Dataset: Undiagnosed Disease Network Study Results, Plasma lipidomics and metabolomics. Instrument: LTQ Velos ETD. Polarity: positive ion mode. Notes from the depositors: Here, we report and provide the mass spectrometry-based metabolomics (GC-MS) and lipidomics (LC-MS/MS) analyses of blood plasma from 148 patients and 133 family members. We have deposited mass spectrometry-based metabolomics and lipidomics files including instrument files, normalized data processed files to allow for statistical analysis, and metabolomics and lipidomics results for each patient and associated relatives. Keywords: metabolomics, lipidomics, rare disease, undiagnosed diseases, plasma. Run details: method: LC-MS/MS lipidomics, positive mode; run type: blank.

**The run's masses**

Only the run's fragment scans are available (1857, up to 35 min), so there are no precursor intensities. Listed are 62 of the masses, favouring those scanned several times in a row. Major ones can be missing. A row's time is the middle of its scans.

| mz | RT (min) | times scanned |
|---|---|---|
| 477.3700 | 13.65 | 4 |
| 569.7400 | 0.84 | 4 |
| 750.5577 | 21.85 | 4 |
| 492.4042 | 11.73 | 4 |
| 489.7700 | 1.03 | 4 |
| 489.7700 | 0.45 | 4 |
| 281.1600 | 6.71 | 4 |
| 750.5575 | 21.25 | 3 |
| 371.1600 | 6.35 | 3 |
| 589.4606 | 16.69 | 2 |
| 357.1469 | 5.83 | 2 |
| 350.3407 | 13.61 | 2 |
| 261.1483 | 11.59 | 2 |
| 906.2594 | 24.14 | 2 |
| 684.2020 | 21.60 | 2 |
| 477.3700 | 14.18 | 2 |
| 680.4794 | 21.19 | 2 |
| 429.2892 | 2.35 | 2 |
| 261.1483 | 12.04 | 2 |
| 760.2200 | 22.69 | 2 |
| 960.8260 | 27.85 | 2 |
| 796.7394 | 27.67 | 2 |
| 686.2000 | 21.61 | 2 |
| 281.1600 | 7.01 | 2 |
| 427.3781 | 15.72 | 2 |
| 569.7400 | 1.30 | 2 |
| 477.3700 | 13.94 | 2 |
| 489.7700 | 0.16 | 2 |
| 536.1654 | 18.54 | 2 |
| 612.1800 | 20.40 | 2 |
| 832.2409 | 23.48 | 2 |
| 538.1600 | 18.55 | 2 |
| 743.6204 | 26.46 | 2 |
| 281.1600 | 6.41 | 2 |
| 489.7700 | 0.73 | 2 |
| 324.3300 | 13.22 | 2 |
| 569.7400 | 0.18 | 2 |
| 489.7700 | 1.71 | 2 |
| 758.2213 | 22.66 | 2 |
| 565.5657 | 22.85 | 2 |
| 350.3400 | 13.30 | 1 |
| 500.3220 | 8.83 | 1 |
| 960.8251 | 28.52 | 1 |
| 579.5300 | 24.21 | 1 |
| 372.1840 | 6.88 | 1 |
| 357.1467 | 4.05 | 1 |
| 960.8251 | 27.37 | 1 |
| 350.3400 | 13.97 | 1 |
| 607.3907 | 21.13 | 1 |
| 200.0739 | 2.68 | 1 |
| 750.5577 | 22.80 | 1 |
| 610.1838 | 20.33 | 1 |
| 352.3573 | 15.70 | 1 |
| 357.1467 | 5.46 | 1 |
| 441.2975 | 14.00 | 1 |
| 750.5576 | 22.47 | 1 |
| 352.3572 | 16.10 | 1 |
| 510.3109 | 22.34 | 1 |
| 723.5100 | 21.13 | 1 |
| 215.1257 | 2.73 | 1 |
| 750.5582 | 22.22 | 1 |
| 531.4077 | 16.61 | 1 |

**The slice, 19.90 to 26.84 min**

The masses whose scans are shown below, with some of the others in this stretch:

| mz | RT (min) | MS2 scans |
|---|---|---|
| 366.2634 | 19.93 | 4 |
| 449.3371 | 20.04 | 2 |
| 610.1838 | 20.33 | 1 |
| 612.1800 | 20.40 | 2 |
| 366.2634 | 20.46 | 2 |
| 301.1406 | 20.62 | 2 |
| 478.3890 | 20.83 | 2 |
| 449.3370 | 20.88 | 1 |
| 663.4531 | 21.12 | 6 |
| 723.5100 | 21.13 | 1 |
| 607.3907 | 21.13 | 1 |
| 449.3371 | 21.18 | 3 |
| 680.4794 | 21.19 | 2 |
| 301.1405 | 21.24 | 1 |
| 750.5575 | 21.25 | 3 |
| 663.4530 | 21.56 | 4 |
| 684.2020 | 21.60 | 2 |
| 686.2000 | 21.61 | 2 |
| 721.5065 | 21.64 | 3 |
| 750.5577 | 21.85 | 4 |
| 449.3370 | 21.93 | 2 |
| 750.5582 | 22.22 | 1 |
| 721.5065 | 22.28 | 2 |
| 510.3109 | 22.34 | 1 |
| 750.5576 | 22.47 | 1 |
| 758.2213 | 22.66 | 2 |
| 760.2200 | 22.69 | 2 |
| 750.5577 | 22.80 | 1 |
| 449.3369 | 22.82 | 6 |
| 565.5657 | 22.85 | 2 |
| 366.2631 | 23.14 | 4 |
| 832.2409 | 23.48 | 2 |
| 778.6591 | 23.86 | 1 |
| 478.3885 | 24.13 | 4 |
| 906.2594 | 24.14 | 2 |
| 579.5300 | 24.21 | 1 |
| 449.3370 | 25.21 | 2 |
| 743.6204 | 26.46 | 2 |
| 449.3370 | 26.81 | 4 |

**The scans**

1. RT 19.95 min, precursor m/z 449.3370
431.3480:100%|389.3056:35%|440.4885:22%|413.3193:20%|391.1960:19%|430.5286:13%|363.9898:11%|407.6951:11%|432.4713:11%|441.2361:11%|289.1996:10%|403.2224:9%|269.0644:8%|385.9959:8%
Tentative composition C26H45N2O4+. This scan alone may not settle the call. Some main peaks are unassigned, so the spectrum may be mixed.

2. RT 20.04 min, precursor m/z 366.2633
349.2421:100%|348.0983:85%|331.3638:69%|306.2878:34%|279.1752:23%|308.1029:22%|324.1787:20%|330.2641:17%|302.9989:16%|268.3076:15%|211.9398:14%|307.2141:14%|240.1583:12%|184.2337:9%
Tentative composition C21H36NO4+. Some main peaks are unassigned, so the spectrum may be mixed.

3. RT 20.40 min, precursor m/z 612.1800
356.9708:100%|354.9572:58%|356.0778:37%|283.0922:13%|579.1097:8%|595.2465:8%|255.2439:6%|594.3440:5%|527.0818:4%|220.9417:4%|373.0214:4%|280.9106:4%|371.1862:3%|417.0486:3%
Likely siloxane background ion. This scan alone may not settle the call.

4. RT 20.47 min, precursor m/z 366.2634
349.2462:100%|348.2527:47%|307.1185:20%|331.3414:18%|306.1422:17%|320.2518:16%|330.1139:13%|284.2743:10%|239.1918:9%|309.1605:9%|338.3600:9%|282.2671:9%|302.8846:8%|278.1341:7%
Tentative composition C21H36NO4+. Some main peaks are unassigned, so the spectrum may be mixed.

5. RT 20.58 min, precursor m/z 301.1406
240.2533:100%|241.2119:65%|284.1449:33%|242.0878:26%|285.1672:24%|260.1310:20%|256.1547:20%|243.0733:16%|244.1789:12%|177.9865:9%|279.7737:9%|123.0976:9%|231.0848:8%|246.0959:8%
The ion is C16H22NaO4+. Another ion of the same compound would help confirm this. Some main peaks are unassigned, so the spectrum may be mixed.

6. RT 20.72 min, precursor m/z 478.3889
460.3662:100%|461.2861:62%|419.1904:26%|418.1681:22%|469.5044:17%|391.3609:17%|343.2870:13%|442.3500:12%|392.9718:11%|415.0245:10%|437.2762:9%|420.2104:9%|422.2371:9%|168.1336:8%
Tentative composition C29H52NO4+. This scan alone may not settle the call. Some main peaks are unassigned, so the spectrum may be mixed.

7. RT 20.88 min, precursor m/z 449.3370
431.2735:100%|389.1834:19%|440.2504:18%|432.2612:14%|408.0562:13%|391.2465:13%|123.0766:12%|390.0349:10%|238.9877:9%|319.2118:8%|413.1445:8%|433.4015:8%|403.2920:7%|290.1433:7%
Tentative composition C26H45N2O4+. This scan alone may not settle the call. Some main peaks are unassigned, so the spectrum may be mixed.

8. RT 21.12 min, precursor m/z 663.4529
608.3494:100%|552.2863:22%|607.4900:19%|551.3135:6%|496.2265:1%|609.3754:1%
The ion is C42H64O4P+. This scan alone may not settle the call. Some main peaks are unassigned, so the spectrum may be mixed.

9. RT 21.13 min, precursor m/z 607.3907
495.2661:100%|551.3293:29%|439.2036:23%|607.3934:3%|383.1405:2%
C38H56O4P+; most likely C38H55O4P as [M+H]+. No structure assigned.
Fragment ions: 439.2036: C26H32O4P+; 495.2661: C30H40O4P+; 551.3293: C34H48O4P+ (loss of C4H8); 607.3934: C38H56O4P+ (precursor)
Structure candidates for C38H55O4P [M+H]+, most likely first: CC(C)(C)c1ccc(OP(=O)(Oc2ccc(C(C)(C)C)cc2C(C)(C)C)Oc2ccc(C(C)(C)C)cc2C(C)(C)C)cc1 (in silico), p=0.16; (2-tert-butylphenyl) bis(2,4-ditert-butylphenyl) phosphate, CC(C)(C)c1ccc(OP(=O)(Oc2ccccc2C(C)(C)C)Oc2ccc(C(C)(C)C)cc2C(C)(C)C)c(C(C)(C)C)c1, p=0.04; other, p=0.80

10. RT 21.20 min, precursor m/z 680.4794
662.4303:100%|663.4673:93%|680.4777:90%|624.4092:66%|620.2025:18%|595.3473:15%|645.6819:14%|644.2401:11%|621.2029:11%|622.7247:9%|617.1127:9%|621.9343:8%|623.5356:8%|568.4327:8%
Tentative composition C42H67NO4P+. Another ion of the same compound would help confirm this. Some main peaks are unassigned, so the spectrum may be mixed.

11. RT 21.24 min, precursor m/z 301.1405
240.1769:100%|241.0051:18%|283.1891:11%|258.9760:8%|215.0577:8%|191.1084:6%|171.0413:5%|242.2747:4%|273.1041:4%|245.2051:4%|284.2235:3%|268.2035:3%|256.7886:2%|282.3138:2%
The ion is C16H22NaO4+. Another ion of the same compound would help confirm this. Some main peaks are unassigned, so the spectrum may be mixed.

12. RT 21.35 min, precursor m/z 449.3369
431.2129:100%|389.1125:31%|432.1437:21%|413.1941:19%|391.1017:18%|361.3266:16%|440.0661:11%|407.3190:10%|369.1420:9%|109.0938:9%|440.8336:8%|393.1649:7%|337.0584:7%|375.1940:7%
Tentative composition C26H45N2O4+. This scan alone may not settle the call. Some main peaks are unassigned, so the spectrum may be mixed.

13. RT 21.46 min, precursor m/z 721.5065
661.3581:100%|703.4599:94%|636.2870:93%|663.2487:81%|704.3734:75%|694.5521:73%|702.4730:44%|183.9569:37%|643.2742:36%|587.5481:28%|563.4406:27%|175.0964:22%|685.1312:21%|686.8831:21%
Tentative composition C38H73O12+. This scan alone may not settle the call. Some main peaks are unassigned, so the spectrum may be mixed.

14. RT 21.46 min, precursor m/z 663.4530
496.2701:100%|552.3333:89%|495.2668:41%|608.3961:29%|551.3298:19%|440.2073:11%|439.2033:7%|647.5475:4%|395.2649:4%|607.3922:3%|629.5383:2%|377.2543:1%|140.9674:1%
Likely Tris(2,4-di-tert-butylphenyl)phosphate, CC(C)(C)c1ccc(OP(=O)(Oc2ccc(C(C)(C)C)cc2C(C)(C)C)Oc2ccc(C(C)(C)C)cc2C(C)(C)C)c(C(C)(C)C)c1 (C42H63O4P, [M+H]+).

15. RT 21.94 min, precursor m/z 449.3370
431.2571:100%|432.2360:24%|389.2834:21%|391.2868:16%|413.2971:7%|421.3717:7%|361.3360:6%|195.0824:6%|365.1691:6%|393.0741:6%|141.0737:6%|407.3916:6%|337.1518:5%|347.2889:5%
Tentative composition C26H45N2O4+. This scan alone may not settle the call. Some main peaks are unassigned, so the spectrum may be mixed.

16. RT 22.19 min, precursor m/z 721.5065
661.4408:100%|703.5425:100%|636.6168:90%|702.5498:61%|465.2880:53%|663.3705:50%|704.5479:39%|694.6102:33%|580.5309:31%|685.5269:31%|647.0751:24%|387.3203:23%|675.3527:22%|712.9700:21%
Formula: undetermined. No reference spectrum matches.

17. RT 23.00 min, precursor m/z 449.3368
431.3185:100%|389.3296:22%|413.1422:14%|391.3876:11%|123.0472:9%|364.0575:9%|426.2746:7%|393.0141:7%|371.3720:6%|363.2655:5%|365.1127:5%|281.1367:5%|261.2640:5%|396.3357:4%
The ion is C26H45N2O4+. This scan alone may not settle the call. Some main peaks are unassigned, so the spectrum may be mixed.

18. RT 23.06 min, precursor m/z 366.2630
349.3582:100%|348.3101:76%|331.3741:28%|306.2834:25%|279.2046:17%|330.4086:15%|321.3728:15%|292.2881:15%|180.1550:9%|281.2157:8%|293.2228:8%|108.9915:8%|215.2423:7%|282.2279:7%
Tentative composition C21H36NO4+. This scan alone may not settle the call. Some main peaks are unassigned, so the spectrum may be mixed.

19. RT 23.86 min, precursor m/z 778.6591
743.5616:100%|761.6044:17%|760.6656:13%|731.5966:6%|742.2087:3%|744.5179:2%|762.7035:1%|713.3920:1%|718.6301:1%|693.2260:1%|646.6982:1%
Tentative composition C44H91NO7P+. What was isolated is the M+2 isotope of that ion.

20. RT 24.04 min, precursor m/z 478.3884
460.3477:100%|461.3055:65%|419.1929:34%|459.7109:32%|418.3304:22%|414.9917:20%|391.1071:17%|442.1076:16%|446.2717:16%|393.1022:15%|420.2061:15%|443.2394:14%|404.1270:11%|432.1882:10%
Tentative composition C29H52NO4+. This scan alone may not settle the call. Some main peaks are unassigned, so the spectrum may be mixed.

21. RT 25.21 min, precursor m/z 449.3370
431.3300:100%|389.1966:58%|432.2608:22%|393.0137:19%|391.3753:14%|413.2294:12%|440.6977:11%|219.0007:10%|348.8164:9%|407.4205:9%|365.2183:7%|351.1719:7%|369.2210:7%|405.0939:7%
Tentative composition C26H45N2O4+. This scan alone may not settle the call.

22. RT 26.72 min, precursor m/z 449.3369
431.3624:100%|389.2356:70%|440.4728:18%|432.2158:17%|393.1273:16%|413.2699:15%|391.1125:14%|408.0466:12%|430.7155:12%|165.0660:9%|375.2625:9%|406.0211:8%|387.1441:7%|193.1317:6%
Tentative composition C26H45N2O4+. This scan alone may not settle the call. Some main peaks are unassigned, so the spectrum may be mixed.

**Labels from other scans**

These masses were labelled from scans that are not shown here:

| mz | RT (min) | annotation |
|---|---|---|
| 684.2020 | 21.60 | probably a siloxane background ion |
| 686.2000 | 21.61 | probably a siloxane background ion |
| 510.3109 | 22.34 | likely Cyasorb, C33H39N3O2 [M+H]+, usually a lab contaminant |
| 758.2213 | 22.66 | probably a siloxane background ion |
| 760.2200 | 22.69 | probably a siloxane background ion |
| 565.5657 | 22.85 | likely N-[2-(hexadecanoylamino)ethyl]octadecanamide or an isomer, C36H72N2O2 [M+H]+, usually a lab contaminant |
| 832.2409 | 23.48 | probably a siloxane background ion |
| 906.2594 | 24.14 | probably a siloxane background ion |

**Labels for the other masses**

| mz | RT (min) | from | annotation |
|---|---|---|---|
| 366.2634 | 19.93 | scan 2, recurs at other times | tentatively C21H36NO4+ (the spectrum may be mixed) (perhaps background, or a peak's tail) |
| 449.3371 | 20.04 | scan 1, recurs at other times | tentatively C26H45N2O4+ (the spectrum may be mixed) (perhaps background, or a peak's tail) |
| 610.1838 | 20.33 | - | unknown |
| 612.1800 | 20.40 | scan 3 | probably a siloxane background ion |
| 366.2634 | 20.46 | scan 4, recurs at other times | tentatively C21H36NO4+ (the spectrum may be mixed) (perhaps background, or a peak's tail) |
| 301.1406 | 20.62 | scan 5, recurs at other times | probably C16H22NaO4+ (the spectrum may be mixed) (perhaps background, or a peak's tail) |
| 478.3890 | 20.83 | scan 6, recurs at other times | tentatively C29H52NO4+ (the spectrum may be mixed) (perhaps background, or a peak's tail) |
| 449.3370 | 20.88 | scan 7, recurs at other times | tentatively C26H45N2O4+ (the spectrum may be mixed) (perhaps background, or a peak's tail) |
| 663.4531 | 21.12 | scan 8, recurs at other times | probably C42H64O4P+ (the spectrum may be mixed) (perhaps background, or a peak's tail) |
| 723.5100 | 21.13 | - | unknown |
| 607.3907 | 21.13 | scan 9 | probably C38H55O4P [M+H]+ |
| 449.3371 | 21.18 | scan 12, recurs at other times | tentatively C26H45N2O4+ (the spectrum may be mixed) (perhaps background, or a peak's tail) |
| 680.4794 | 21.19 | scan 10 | tentatively C42H67NO4P+ (the spectrum may be mixed) |
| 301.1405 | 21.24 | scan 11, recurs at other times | probably C16H22NaO4+ (the spectrum may be mixed) (perhaps background, or a peak's tail) |
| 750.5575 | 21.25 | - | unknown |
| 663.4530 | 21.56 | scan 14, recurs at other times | likely Tris(2,4-di-tert-butylphenyl)phosphate, C42H63O4P [M+H]+, usually a lab contaminant (perhaps background, or a peak's tail) |
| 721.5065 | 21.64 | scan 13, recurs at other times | tentatively C38H73O12+ (the spectrum may be mixed) (perhaps background, or a peak's tail) |
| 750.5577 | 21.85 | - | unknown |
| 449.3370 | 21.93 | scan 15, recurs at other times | tentatively C26H45N2O4+ (the spectrum may be mixed) (perhaps background, or a peak's tail) |
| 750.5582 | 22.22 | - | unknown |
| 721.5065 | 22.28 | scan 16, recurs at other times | unknown (perhaps background, or a peak's tail) |
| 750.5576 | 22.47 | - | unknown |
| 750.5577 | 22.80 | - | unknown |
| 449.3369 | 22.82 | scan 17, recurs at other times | probably C26H45N2O4+ (the spectrum may be mixed) (perhaps background, or a peak's tail) |
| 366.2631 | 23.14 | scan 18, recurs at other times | tentatively C21H36NO4+ (the spectrum may be mixed) (perhaps background, or a peak's tail) |
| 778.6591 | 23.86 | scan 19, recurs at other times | perhaps an isotope peak of C44H91NO7P+ (perhaps background, or a peak's tail) |
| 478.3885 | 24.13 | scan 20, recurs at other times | tentatively C29H52NO4+ (the spectrum may be mixed) (perhaps background, or a peak's tail) |
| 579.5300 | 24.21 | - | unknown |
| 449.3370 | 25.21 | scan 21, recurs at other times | tentatively C26H45N2O4+ (perhaps background, or a peak's tail) |
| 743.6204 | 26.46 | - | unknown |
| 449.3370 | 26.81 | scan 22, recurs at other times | tentatively C26H45N2O4+ (the spectrum may be mixed) (perhaps background, or a peak's tail) |